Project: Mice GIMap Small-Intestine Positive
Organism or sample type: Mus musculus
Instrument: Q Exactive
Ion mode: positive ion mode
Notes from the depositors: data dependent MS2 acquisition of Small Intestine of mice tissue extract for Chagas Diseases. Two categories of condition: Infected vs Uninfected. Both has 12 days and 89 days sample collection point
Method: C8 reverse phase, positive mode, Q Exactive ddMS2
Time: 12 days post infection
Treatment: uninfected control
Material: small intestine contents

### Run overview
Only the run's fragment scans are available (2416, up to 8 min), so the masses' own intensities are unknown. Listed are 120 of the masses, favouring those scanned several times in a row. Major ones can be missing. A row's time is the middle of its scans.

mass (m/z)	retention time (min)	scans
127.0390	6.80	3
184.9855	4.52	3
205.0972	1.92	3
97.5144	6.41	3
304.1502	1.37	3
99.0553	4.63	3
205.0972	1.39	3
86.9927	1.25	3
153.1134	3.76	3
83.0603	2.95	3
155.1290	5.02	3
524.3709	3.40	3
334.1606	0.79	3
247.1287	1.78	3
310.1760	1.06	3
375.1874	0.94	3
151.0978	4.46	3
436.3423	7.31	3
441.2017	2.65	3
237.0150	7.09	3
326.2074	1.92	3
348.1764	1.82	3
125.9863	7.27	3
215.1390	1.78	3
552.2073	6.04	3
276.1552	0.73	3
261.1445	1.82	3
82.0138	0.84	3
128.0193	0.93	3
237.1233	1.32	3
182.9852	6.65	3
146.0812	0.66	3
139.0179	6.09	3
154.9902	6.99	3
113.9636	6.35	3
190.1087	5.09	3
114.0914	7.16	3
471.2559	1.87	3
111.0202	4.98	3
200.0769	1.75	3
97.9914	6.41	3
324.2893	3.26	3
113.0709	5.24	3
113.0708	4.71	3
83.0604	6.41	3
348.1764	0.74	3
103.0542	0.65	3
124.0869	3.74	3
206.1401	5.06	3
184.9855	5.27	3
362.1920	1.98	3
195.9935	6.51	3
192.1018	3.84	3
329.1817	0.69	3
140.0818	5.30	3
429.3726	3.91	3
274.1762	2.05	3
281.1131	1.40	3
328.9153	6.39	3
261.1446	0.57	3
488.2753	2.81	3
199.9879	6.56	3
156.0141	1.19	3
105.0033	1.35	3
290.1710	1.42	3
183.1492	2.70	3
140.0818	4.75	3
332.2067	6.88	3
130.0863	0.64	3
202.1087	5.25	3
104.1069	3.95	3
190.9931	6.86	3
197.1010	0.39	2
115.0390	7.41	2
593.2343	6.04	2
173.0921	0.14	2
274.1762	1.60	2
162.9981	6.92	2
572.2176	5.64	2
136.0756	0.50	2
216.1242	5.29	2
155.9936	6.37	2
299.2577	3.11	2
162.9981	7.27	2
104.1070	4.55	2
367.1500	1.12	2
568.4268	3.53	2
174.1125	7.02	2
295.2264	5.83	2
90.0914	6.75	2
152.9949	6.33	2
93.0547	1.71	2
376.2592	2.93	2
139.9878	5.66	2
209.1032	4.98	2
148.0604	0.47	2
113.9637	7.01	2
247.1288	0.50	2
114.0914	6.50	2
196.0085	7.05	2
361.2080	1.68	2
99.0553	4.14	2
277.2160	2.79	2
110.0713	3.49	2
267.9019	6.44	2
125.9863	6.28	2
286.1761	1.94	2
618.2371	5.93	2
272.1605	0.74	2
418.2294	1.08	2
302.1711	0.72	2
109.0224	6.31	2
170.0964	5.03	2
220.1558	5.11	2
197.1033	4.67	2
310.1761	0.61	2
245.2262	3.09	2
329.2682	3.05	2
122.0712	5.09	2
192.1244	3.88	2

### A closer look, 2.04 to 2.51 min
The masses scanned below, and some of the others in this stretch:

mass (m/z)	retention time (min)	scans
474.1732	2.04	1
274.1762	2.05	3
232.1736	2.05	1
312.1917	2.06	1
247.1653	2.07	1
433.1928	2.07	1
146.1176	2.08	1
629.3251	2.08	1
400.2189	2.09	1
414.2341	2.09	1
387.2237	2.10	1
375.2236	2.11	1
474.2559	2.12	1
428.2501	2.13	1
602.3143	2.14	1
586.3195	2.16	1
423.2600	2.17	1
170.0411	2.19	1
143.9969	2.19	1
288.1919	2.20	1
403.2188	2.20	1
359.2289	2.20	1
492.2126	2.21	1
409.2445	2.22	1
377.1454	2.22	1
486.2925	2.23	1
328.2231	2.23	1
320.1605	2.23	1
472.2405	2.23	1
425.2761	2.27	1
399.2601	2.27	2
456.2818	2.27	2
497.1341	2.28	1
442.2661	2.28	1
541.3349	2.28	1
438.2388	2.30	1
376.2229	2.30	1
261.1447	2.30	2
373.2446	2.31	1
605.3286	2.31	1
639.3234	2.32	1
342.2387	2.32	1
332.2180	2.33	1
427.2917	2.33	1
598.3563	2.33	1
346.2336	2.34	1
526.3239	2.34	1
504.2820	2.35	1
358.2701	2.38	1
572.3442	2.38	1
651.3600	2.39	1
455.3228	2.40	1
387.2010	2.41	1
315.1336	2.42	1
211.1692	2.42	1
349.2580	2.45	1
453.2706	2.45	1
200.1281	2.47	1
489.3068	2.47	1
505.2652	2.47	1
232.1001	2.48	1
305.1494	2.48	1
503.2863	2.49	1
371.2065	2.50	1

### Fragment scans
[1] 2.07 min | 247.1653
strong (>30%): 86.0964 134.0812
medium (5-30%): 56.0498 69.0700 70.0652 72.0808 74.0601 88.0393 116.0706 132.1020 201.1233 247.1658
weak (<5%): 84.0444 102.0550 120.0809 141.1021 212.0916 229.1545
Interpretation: The ion is C11H23N2O4+. Estimated probability 1.00.
Fragment ions:
56.0498: C3H6N+ loss of C8H17NO4
69.0700: C5H9+ loss of C6H14N2O4
70.0652: C4H8N+ loss of C7H15NO4
72.0808: C4H10N+ loss of C7H13NO4
74.0601: C3H8NO+ loss of C8H15NO3
86.0964: C5H12N+ loss of C6H11NO4
88.0393: C3H6NO2+ loss of C8H17NO2
116.0706: C5H10NO2+ loss of C6H13NO2
132.1020: C6H14NO2+ loss of C5H9NO2
134.0812: C5H12NO3+ loss of C6H11NO
201.1233: C9H17N2O3+ loss of C2H6O
247.1658: precursor

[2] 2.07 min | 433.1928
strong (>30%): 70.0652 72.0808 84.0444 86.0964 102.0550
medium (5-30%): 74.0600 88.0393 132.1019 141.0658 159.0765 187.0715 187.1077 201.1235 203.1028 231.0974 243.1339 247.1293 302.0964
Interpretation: Ion C17H29N4O9+, likely [M+H]+ of C17H28N4O9; structure open. Estimated probability 0.94.
Fragment ions:
70.0652: C4H8N+
72.0808: C4H10N+
74.0600: C3H8NO+
84.0444: C4H6NO+
86.0964: C5H12N+
88.0393: C3H6NO2+
102.0550: C4H8NO2+
132.1019: C6H14NO2+
141.0658: C6H9N2O2+
159.0765: C6H11N2O3+
187.0715: C7H11N2O4+
187.1077: C8H15N2O3+
201.1235: C9H17N2O3+
203.1028: C8H15N2O4+
231.0974: C9H15N2O5+
243.1339: C11H19N2O4+ loss of C6H10N2O5
247.1293: C10H19N2O5+ loss of C7H10N2O4

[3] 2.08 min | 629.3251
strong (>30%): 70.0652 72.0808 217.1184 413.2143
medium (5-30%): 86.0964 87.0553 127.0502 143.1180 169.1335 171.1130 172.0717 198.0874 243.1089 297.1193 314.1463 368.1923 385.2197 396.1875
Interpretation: Ion C26H45N8O10+, likely [M+H]+ of C26H44N8O10; structure open. Estimated probability 0.94.
Fragment ions:
70.0652: C4H8N+
72.0808: C4H10N+
86.0964: C5H12N+
87.0553: C3H7N2O+
127.0502: C5H7N2O2+
143.1180: C7H15N2O+
169.1335: C9H17N2O+
171.1130: C8H15N2O2+
172.0717: C6H10N3O3+
198.0874: C8H12N3O3+
217.1184: C9H17N2O4+
243.1089: C9H15N4O4+
297.1193: C12H17N4O5+
314.1463: C12H20N5O5+
385.2197: C16H29N6O5+

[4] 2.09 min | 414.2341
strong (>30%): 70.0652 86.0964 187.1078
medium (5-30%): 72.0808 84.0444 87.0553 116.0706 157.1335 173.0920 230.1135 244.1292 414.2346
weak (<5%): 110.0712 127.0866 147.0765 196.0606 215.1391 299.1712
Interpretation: Ion C18H32N5O6+, likely [M+H]+ of C18H31N5O6; structure open. Estimated probability 0.91.
Fragment ions:
70.0652: C4H8N+
72.0808: C4H10N+
84.0444: C4H6NO+
86.0964: C5H12N+
87.0553: C3H7N2O+
110.0712: C5H8N3+
116.0706: C5H10NO2+
127.0866: C6H11N2O+
147.0765: C5H11N2O3+
157.1335: C8H17N2O+
173.0920: C7H13N2O3+
187.1078: C8H15N2O3+
196.0606: C9H10NO4+
215.1391: C10H19N2O3+ loss of C8H13N3O3
230.1135: C9H16N3O4+ loss of C9H16N2O2
244.1292: C10H18N3O4+ loss of C8H14N2O2
299.1712: C13H23N4O4+ loss of C5H9NO2
414.2346: precursor

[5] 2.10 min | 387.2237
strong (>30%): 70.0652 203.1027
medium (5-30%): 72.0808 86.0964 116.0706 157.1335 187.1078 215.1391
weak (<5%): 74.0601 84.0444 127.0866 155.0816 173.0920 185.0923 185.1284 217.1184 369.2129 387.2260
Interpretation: Ion C17H31N4O6+, likely [M+H]+ of C17H30N4O6; structure open. Estimated probability 1.00.
Fragment ions:
70.0652: C4H8N+
72.0808: C4H10N+
74.0601: C3H8NO+
86.0964: C5H12N+
116.0706: C5H10NO2+
157.1335: C8H17N2O+
187.1078: C8H15N2O3+
203.1027: C8H15N2O4+ loss of C9H16N2O2
215.1391: C10H19N2O3+ loss of C7H12N2O3
387.2260: precursor

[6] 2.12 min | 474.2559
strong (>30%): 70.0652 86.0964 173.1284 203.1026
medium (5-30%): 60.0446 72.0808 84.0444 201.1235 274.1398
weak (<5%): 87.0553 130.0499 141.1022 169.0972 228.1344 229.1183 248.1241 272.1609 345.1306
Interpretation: Ion C20H36N5O8+, likely [M+H]+ of C20H35N5O8; structure open. Estimated probability 0.93.
Fragment ions:
60.0446: C2H6NO+
70.0652: C4H8N+
72.0808: C4H10N+
84.0444: C4H6NO+
86.0964: C5H12N+
87.0553: C3H7N2O+
141.1022: C7H13N2O+
173.1284: C8H17N2O2+
201.1235: C9H17N2O3+
203.1026: C8H15N2O4+
228.1344: C10H18N3O3+
248.1241: C9H18N3O5+
272.1609: C12H22N3O4+
274.1398: C11H20N3O5+

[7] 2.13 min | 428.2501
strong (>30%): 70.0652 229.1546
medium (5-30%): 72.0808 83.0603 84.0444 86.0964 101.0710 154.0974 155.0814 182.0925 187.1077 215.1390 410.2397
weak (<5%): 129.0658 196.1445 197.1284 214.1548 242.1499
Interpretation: Ion C19H34N5O6+, likely [M+H]+ of C19H33N5O6; structure open. Estimated probability 0.99. Likely class: Polypeptides.
Fragment ions:
70.0652: C4H8N+
72.0808: C4H10N+
83.0603: C4H7N2+
84.0444: C4H6NO+
86.0964: C5H12N+
101.0710: C4H9N2O+
154.0974: C7H12N3O+
155.0814: C7H11N2O2+
182.0925: C8H12N3O2+
187.1077: C8H15N2O3+
196.1445: C10H18N3O+
214.1548: C10H20N3O2+
215.1390: C10H19N2O3+
229.1546: C11H21N2O3+ loss of C8H13N3O3
410.2397: C19H32N5O5+ loss of H2O

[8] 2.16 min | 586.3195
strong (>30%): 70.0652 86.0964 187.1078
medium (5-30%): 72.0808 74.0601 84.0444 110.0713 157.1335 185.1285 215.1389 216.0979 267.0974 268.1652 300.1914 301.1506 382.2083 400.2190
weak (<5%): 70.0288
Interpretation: Ion C25H44N7O9+, likely [M+H]+ of C25H43N7O9; structure open. Estimated probability 0.89. Likely class: Polypeptides.
Fragment ions:
70.0288: C3H4NO+
70.0652: C4H8N+
72.0808: C4H10N+
74.0601: C3H8NO+
84.0444: C4H6NO+
86.0964: C5H12N+
110.0713: C5H8N3+
157.1335: C8H17N2O+
185.1285: C9H17N2O2+
187.1078: C8H15N2O3+
215.1389: C10H19N2O3+
216.0979: C8H14N3O4+
267.0974: C12H15N2O5+
268.1652: C13H22N3O3+
300.1914: C14H26N3O4+
301.1506: C12H21N4O5+
400.2190: C17H30N5O6+ loss of C8H14N2O3

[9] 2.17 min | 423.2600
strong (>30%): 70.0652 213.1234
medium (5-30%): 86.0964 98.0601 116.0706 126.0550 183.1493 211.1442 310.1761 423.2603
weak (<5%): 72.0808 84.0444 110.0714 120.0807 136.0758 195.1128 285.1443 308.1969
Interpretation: Ion C21H35N4O5+, likely [M+H]+ of C21H34N4O5; structure open. Estimated probability 0.99. Likely class: Polypeptides.
Structure candidates for C21H34N4O5 [M+H]+, most likely first:
CC(C)CC(N)C(=O)N1CCCC1C(=O)N1CCCC1C(=O)N1CCCC1C(=O)O (in silico) 0.12
CCC(C)C(N)C(=O)N1CCCC1C(=O)N1CCCC1C(=O)N1CCCC1C(=O)O (in silico) 0.09
not listed 0.79
Fragment ions:
70.0652: C4H8N+
86.0964: C5H12N+
98.0601: C5H8NO+
116.0706: C5H10NO2+
126.0550: C6H8NO2+
183.1493: C10H19N2O+
211.1442: C11H19N2O2+
213.1234: C10H17N2O3+
310.1761: C15H24N3O4+ loss of C6H11NO
423.2603: precursor

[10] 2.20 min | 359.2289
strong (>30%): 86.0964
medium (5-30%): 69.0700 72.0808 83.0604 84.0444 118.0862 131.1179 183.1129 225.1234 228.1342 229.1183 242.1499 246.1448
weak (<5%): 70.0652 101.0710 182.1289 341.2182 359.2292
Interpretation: Ion C16H31N4O5+, likely [M+H]+ of C16H30N4O5; structure open. Estimated probability 0.98. Likely class: Carboxylic acids and derivatives.
Structure candidates for C16H30N4O5 [M+H]+, most likely first:
Ile-Gln-Val, CCC(C)C(N)C(=O)NC(CCC(N)=O)C(=O)NC(C(=O)O)C(C)C 0.19
Leu-Gln-Val, CC(C)CC(N)C(=O)NC(CCC(N)=O)C(=O)NC(C(=O)O)C(C)C 0.11
not listed 0.70
Fragment ions:
69.0700: C5H9+
70.0652: C4H8N+
72.0808: C4H10N+
83.0604: C4H7N2+
84.0444: C4H6NO+
86.0964: C5H12N+
118.0862: C5H12NO2+
131.1179: C6H15N2O+
183.1129: C9H15N2O2+ loss of C7H16N2O3
225.1234: C11H17N2O3+ loss of C5H14N2O2
228.1342: C10H18N3O3+ loss of C6H13NO2
229.1183: C10H17N2O4+ loss of C6H14N2O
242.1499: C11H20N3O3+ loss of C5H11NO2
246.1448: C10H20N3O4+ loss of C6H11NO
359.2292: precursor

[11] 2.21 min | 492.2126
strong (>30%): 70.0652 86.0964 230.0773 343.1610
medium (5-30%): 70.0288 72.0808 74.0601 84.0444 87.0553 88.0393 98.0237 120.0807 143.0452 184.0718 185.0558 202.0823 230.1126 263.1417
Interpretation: Ion C19H34N5O8S+, likely [M+H]+ of C19H33N5O8S; structure open. Estimated probability 0.97. Likely class: Polypeptides.
Structure candidates for C19H33N5O8S [M+H]+, most likely first:
CCC(C)C(NC(=O)C(CC(=O)O)NC(=O)C(N)CC(N)=O)C(=O)NC(CCSC)C(=O)O (in silico) 0.08
CCC(C)C(NC(=O)C(CC(N)=O)NC(=O)C(N)CC(=O)O)C(=O)NC(CCSC)C(=O)O (in silico) 0.03
not listed 0.89
Fragment ions:
70.0288: C3H4NO+
70.0652: C4H8N+
72.0808: C4H10N+
74.0601: C3H8NO+
84.0444: C4H6NO+
86.0964: C5H12N+
87.0553: C3H7N2O+
88.0393: C3H6NO2+
98.0237: C4H4NO2+
120.0807: C8H10N+
143.0452: C5H7N2O3+
184.0718: C7H10N3O3+
185.0558: C7H9N2O4+
202.0823: C7H12N3O4+
230.0773: C8H12N3O5+
343.1610: C14H23N4O6+ loss of C5H11NO2S

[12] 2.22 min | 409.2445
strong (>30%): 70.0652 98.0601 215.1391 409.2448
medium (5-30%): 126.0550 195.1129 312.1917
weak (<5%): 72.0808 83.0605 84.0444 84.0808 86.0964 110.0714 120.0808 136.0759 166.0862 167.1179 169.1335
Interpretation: Ion C20H33N4O5+, likely [M+H]+ of C20H32N4O5; structure open. Estimated probability 1.00. Likely class: Polypeptides.
Structure candidates for C20H32N4O5 [M+H]+, most likely first:
CC(C)C(NC(=O)C1CCCN1C(=O)C1CCCN1C(=O)C1CCCN1)C(=O)O (in silico) 0.22
not listed 0.78
Fragment ions:
70.0652: C4H8N+
98.0601: C5H8NO+
120.0808: C8H10N+
126.0550: C6H8NO2+
195.1129: C10H15N2O2+
215.1391: C10H19N2O3+ loss of C10H14N2O2
312.1917: C15H26N3O4+ loss of C5H7NO
409.2448: precursor

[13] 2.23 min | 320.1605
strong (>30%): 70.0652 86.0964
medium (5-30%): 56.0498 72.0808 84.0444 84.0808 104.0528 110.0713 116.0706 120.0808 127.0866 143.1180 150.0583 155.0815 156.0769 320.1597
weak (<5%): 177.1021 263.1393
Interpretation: Tentative composition C16H22N3O4+. Estimated probability 0.72.
Structure candidates for C16H21N3O4 [M+H]+, most likely first:
Pro-Gly-Phe, O=C(CNC(=O)C1CCCN1)NC(Cc1ccccc1)C(=O)O 0.13
Phe-Pro-Gly, NC(Cc1ccccc1)C(=O)N1CCCC1C(=O)NCC(=O)O 0.08
Gly-Pro-Phe, NCC(=O)N1CCCC1C(=O)NC(Cc1ccccc1)C(=O)O 0.06
not listed 0.73
Fragment ions:
56.0498: C3H6N+
70.0652: C4H8N+
72.0808: C4H10N+
84.0444: C4H6NO+
84.0808: C5H10N+
86.0964: C5H12N+
110.0713: C5H8N3+
116.0706: C5H10NO2+
120.0808: C8H10N+
127.0866: C6H11N2O+ loss of C10H11NO3
143.1180: C7H15N2O+ loss of C9H7NO3
155.0815: C7H11N2O2+ loss of C9H11NO2
156.0769: C6H10N3O2+ loss of C10H12O2
177.1021: C10H13N2O+ loss of C6H9NO3
263.1393: C14H19N2O3+ loss of C2H3NO
320.1597: precursor

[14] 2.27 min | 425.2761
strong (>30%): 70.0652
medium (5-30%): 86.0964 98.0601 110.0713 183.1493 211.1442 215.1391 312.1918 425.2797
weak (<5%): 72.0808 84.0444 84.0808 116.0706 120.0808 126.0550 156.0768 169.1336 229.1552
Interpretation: Ion C21H37N4O5+, likely [M+H]+ of C21H36N4O5; structure open. Estimated probability 1.00. Likely class: Polypeptides.
Structure candidates for C21H36N4O5 [M+H]+, most likely first:
CCC(C)C(N)C(=O)N1CCCC1C(=O)N1CCCC1C(=O)NC(C(=O)O)C(C)C (in silico) 0.12
CC(C)CC(N)C(=O)N1CCCC1C(=O)N1CCCC1C(=O)NC(C(=O)O)C(C)C (in silico) 0.06
not listed 0.82
Fragment ions:
70.0652: C4H8N+
72.0808: C4H10N+
86.0964: C5H12N+
98.0601: C5H8NO+
110.0713: C5H8N3+
183.1493: C10H19N2O+
211.1442: C11H19N2O2+
215.1391: C10H19N2O3+
312.1918: C15H26N3O4+ loss of C6H11NO
425.2797: precursor

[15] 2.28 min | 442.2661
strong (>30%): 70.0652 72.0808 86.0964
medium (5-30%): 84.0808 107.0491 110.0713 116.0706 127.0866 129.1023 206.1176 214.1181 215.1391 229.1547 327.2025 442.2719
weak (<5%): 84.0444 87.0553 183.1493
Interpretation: Ion C20H36N5O6+, likely [M+H]+ of C20H35N5O6; structure open. Estimated probability 0.96.
Structure candidates for C20H35N5O6 [M+H]+, most likely first:
CCC(C)C(NC(=O)C1CCCN1C(=O)C(NC(=O)C(N)CC(N)=O)C(C)C)C(=O)O (in silico) 0.10
CC(C)CC(NC(=O)C1CCCN1C(=O)C(NC(=O)C(N)CC(N)=O)C(C)C)C(=O)O (in silico) 0.05
not listed 0.85
Fragment ions:
70.0652: C4H8N+
72.0808: C4H10N+
84.0444: C4H6NO+
84.0808: C5H10N+
86.0964: C5H12N+
87.0553: C3H7N2O+
107.0491: C7H7O+
110.0713: C5H8N3+
116.0706: C5H10NO2+
127.0866: C6H11N2O+
129.1023: C6H13N2O+
183.1493: C10H19N2O+
206.1176: C12H16NO2+
214.1181: C9H16N3O3+
215.1391: C10H19N2O3+
229.1547: C11H21N2O3+
327.2025: C15H27N4O4+ loss of C5H9NO2

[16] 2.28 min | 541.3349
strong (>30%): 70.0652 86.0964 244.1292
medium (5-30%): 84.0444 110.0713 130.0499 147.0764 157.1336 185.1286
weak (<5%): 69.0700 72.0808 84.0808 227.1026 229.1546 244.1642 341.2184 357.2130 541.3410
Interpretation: Ion C25H45N6O7+, likely [M+H]+ of C25H44N6O7; structure open. Estimated probability 0.98. Likely class: Polypeptides.
Fragment ions:
70.0652: C4H8N+
72.0808: C4H10N+
84.0444: C4H6NO+
84.0808: C5H10N+
86.0964: C5H12N+
110.0713: C5H8N3+
130.0499: C5H8NO3+
147.0764: C5H11N2O3+
157.1336: C8H17N2O+
185.1286: C9H17N2O2+
227.1026: C10H15N2O4+
244.1292: C10H18N3O4+
341.2184: C16H29N4O4+
357.2130: C16H29N4O5+ loss of C9H16N2O2

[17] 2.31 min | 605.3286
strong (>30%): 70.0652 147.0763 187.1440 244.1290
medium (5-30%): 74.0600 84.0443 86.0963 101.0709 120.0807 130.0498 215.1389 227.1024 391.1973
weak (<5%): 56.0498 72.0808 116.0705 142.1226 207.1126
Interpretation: Ion C29H45N6O8+, likely [M+H]+ of C29H44N6O8; structure open. Estimated probability 0.93.
Fragment ions:
70.0652: C4H8N+
74.0600: C3H8NO+
84.0443: C4H6NO+
86.0963: C5H12N+
101.0709: C4H9N2O+
120.0807: C8H10N+
130.0498: C5H8NO3+
147.0763: C5H11N2O3+
187.1440: C9H19N2O2+
215.1389: C10H19N2O3+
227.1024: C10H15N2O4+
244.1290: C10H18N3O4+
391.1973: C19H27N4O5+

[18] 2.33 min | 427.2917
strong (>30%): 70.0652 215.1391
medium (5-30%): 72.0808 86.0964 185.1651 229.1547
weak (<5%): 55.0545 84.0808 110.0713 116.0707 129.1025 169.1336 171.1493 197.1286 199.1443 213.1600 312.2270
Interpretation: Ion C21H39N4O5+, likely [M+H]+ of C21H38N4O5; structure open. Estimated probability 0.99. Likely class: Polypeptides.
Structure candidates for C21H38N4O5 [M+H]+, most likely first:
CC(C)CC(NC(=O)C(N)C(C)C)C(=O)N1CCCC1C(=O)NC(C(=O)O)C(C)C 0.15
CCC(C)C(NC(=O)C(N)C(C)C)C(=O)N1CCCC1C(=O)NC(C(=O)O)C(C)C (in silico) 0.07
not listed 0.78
Fragment ions:
70.0652: C4H8N+
72.0808: C4H10N+
86.0964: C5H12N+
185.1651: C10H21N2O+
213.1600: C11H21N2O2+
215.1391: C10H19N2O3+
229.1547: C11H21N2O3+ loss of C10H18N2O2

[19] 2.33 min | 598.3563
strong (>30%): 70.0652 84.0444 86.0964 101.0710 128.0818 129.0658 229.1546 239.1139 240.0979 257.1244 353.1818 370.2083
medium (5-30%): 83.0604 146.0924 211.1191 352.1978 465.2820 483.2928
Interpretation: Ion C27H48N7O8+, likely [M+H]+ of C27H47N7O8; structure open. Estimated probability 1.00. Likely class: Polypeptides.
Structure candidates for C27H47N7O8 [M+H]+, most likely first:
CC(C)CC(NC(=O)C(CCC(N)=O)NC(=O)C(N)CCC(N)=O)C(=O)NC(CC(C)C)C(=O)N1CCCC1C(=O)O (in silico) 0.07
CCC(C)C(NC(=O)C(CCC(N)=O)NC(=O)C(N)CCC(N)=O)C(=O)NC(CC(C)C)C(=O)N1CCCC1C(=O)O (in silico) 0.07
not listed 0.86
Fragment ions:
70.0652: C4H8N+
83.0604: C4H7N2+
84.0444: C4H6NO+
86.0964: C5H12N+
101.0710: C4H9N2O+
128.0818: C5H10N3O+
129.0658: C5H9N2O2+
146.0924: C5H12N3O2+
211.1191: C9H15N4O2+
229.1546: C11H21N2O3+
239.1139: C10H15N4O3+
240.0979: C10H14N3O4+
257.1244: C10H17N4O4+
353.1818: C16H25N4O5+
370.2083: C16H28N5O5+
465.2820: C22H37N6O5+ loss of C5H11NO3
483.2928: C22H39N6O6+ loss of C5H9NO2

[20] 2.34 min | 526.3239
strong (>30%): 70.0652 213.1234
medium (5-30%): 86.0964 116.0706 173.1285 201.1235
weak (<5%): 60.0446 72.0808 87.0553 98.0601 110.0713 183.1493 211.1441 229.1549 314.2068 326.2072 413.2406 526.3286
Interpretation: The ion is C25H44N5O7+. Estimated probability 0.97. Likely class: Polypeptides.
Fragment ions:
70.0652: C4H8N+
86.0964: C5H12N+
116.0706: C5H10NO2+
173.1285: C8H17N2O2+
201.1235: C9H17N2O3+
213.1234: C10H17N2O3+
526.3286: precursor

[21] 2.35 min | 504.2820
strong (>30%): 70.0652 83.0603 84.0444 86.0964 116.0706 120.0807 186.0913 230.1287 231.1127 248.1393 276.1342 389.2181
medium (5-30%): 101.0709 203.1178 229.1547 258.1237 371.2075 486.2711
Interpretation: Ion C25H38N5O6+, likely [M+H]+ of C25H37N5O6; structure open. Estimated probability 0.99.
Structure candidates for C25H37N5O6 [M+H]+, most likely first:
CCC(C)C(NC(=O)C(Cc1ccccc1)NC(=O)C(N)CCC(N)=O)C(=O)N1CCCC1C(=O)O (in silico) 0.09
CC(C)CC(NC(=O)C(Cc1ccccc1)NC(=O)C(N)CCC(N)=O)C(=O)N1CCCC1C(=O)O (in silico) 0.06
not listed 0.85
Fragment ions:
70.0652: C4H8N+
83.0603: C4H7N2+
84.0444: C4H6NO+
86.0964: C5H12N+
101.0709: C4H9N2O+
116.0706: C5H10NO2+
120.0807: C8H10N+
186.0913: C12H12NO+
203.1178: C12H15N2O+
229.1547: C11H21N2O3+
230.1287: C13H16N3O+
231.1127: C13H15N2O2+
248.1393: C13H18N3O2+
258.1237: C14H16N3O2+
276.1342: C14H18N3O3+
371.2075: C20H27N4O3+ loss of C5H11NO3
389.2181: C20H29N4O4+ loss of C5H9NO2
486.2711: C25H36N5O5+ loss of H2O

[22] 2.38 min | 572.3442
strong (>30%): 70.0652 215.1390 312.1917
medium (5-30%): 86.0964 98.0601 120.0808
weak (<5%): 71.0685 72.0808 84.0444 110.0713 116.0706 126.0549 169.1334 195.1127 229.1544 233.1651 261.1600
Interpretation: Ion C30H46N5O6+, likely [M+H]+ of C30H45N5O6; structure open. Estimated probability 0.99. Likely class: Polypeptides.
Structure candidates for C30H45N5O6 [M+H]+, most likely first:
CCC(C)C(NC(=O)C(N)Cc1ccccc1)C(=O)N1CCCC1C(=O)N1CCCC1C(=O)NC(C(=O)O)C(C)C (in silico) 0.05
CC(C)CC(NC(=O)C(N)Cc1ccccc1)C(=O)N1CCCC1C(=O)N1CCCC1C(=O)NC(C(=O)O)C(C)C (in silico) 0.04
CCC(C)C(N)C(=O)NC(Cc1ccccc1)C(=O)N1CCCC1C(=O)N1CCCC1C(=O)NC(C(=O)O)C(C)C (in silico) 0.03
not listed 0.88
Fragment ions:
70.0652: C4H8N+
86.0964: C5H12N+
98.0601: C5H8NO+
120.0808: C8H10N+
215.1390: C10H19N2O3+
312.1917: C15H26N3O4+

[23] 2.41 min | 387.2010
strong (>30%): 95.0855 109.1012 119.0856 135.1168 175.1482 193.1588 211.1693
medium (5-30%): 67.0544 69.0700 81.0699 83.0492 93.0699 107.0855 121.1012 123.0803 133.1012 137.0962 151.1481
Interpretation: The ion is C19H31O8+. Estimated probability 1.00.
Fragment ions:
67.0544: C5H7+
69.0700: C5H9+
81.0699: C6H9+
83.0492: C5H7O+
93.0699: C7H9+
95.0855: C7H11+
107.0855: C8H11+
109.1012: C8H13+
119.0856: C9H11+
121.1012: C9H13+
123.0803: C8H11O+
133.1012: C10H13+
135.1168: C10H15+
137.0962: C9H13O+
151.1481: C11H19+
175.1482: C13H19+
193.1588: C13H21O+ loss of C6H10O7
211.1693: C13H23O2+ loss of C6H8O6

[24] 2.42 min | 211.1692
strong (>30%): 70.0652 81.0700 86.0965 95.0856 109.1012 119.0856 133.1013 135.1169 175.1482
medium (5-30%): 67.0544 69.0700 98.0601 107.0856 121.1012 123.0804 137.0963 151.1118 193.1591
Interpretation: Losses from the precursor: H2O to 193.1591, 2 H2O to 175.1482. Small ions: 151.1118 C10H15O+, 137.0963 C9H13O+, 135.1169 C10H15+, 123.0804 C8H11O+, 121.1012 C9H13+, 109.1012 C8H13+, 107.0856 C8H11+, 95.0856 C7H11+, 81.0700 C6H9+, 69.0700 C5H9+, 67.0544 C5H7+.

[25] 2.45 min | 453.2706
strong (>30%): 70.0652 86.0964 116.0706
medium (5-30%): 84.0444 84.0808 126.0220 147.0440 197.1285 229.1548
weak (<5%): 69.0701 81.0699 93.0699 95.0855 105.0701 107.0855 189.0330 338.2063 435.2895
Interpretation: The ion is C22H37N4O6+. Estimated probability 0.98.
Fragment ions:
70.0652: C4H8N+
84.0444: C4H6NO+
84.0808: C5H10N+
86.0964: C5H12N+
93.0699: C7H9+
116.0706: C5H10NO2+
147.0440: C9H7O2+
197.1285: C10H17N2O2+
229.1548: C11H21N2O3+

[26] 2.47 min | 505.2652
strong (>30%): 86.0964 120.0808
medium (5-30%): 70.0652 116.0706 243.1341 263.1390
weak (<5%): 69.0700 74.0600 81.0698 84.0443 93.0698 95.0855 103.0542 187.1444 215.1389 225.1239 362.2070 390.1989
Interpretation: Ion C25H37N4O7+, likely [M+H]+ of C25H36N4O7; structure open. Estimated probability 0.99. Likely class: Carboxylic acids and derivatives.
Fragment ions:
70.0652: C4H8N+
86.0964: C5H12N+
116.0706: C5H10NO2+
120.0808: C8H10N+
215.1389: C10H19N2O3+
243.1341: C11H19N2O4+
263.1390: C14H19N2O3+

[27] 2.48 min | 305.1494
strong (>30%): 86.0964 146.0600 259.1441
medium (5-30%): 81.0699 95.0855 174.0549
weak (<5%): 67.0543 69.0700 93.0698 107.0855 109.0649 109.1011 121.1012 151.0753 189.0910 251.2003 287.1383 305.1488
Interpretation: Ion C16H21N2O4+, likely [M+H]+ of C16H20N2O4; structure open. Estimated probability 0.96. Likely class: Carboxylic acids and derivatives.
Structure candidates for C16H20N2O4 [M+H]+, most likely first:
CCC(C)C(NC(=O)CC1C(=O)Nc2ccccc21)C(=O)O (in silico) 0.19
not listed 0.81
Fragment ions:
67.0543: C5H7+
69.0700: C5H9+
81.0699: C6H9+
86.0964: C5H12N+
93.0698: C7H9+
95.0855: C7H11+
109.1011: C8H13+ loss of C8H8N2O4
146.0600: C9H8NO+ loss of C7H13NO3
174.0549: C10H8NO2+ loss of C6H13NO2
259.1441: C15H19N2O2+ loss of CH2O2
305.1488: precursor

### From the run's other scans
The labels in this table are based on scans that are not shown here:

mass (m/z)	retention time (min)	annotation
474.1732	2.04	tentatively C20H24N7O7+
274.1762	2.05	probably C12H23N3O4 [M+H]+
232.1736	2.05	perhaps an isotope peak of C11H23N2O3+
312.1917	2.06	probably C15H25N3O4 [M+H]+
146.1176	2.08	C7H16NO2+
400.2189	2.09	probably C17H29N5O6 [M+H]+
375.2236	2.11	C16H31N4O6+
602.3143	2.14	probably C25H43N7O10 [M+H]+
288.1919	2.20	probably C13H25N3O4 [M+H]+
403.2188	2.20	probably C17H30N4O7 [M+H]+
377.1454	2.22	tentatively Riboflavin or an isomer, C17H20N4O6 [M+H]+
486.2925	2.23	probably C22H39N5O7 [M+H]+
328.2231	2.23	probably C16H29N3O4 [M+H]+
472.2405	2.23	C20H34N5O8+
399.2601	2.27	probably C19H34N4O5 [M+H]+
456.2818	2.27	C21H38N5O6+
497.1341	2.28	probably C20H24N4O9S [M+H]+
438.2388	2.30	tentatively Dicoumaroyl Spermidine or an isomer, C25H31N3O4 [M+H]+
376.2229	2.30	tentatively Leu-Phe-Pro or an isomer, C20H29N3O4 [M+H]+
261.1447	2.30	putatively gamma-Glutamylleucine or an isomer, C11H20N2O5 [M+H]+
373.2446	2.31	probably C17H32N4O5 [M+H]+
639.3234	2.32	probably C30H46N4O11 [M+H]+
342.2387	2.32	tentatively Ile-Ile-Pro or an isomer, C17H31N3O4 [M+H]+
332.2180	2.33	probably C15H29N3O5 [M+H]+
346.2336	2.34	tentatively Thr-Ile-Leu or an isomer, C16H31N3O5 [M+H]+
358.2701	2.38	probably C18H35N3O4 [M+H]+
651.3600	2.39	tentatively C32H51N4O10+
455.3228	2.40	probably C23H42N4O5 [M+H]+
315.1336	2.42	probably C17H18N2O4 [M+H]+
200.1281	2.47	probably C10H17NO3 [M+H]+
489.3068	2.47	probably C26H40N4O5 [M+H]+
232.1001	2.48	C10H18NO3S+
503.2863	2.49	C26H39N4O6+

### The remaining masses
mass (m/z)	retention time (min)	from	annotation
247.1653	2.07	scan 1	C11H23N2O4+
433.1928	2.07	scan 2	probably C17H28N4O9 [M+H]+
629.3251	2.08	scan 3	probably C26H44N8O10 [M+H]+
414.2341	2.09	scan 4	probably C18H31N5O6 [M+H]+
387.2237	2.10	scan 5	probably C17H30N4O6 [M+H]+
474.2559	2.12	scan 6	probably C20H35N5O8 [M+H]+
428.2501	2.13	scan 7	probably C19H33N5O6 [M+H]+
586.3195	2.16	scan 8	probably C25H43N7O9 [M+H]+
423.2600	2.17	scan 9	probably C21H34N4O5 [M+H]+
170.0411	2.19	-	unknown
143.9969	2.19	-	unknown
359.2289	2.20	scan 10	probably C16H30N4O5 [M+H]+
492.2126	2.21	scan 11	probably C19H33N5O8S [M+H]+
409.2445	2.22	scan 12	probably C20H32N4O5 [M+H]+
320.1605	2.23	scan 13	tentatively C16H22N3O4+
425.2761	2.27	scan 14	probably C21H36N4O5 [M+H]+
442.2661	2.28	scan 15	probably C20H35N5O6 [M+H]+
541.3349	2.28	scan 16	probably C25H44N6O7 [M+H]+
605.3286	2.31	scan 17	probably C29H44N6O8 [M+H]+
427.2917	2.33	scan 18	probably C21H38N4O5 [M+H]+
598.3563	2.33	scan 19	probably C27H47N7O8 [M+H]+
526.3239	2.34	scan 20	C25H44N5O7+
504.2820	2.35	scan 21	probably C25H37N5O6 [M+H]+
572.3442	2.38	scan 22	probably C30H45N5O6 [M+H]+
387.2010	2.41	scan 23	C19H31O8+
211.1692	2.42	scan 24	unknown
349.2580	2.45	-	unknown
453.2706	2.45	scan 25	C22H37N4O6+
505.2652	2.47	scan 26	probably C25H36N4O7 [M+H]+
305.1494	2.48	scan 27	probably C16H20N2O4 [M+H]+
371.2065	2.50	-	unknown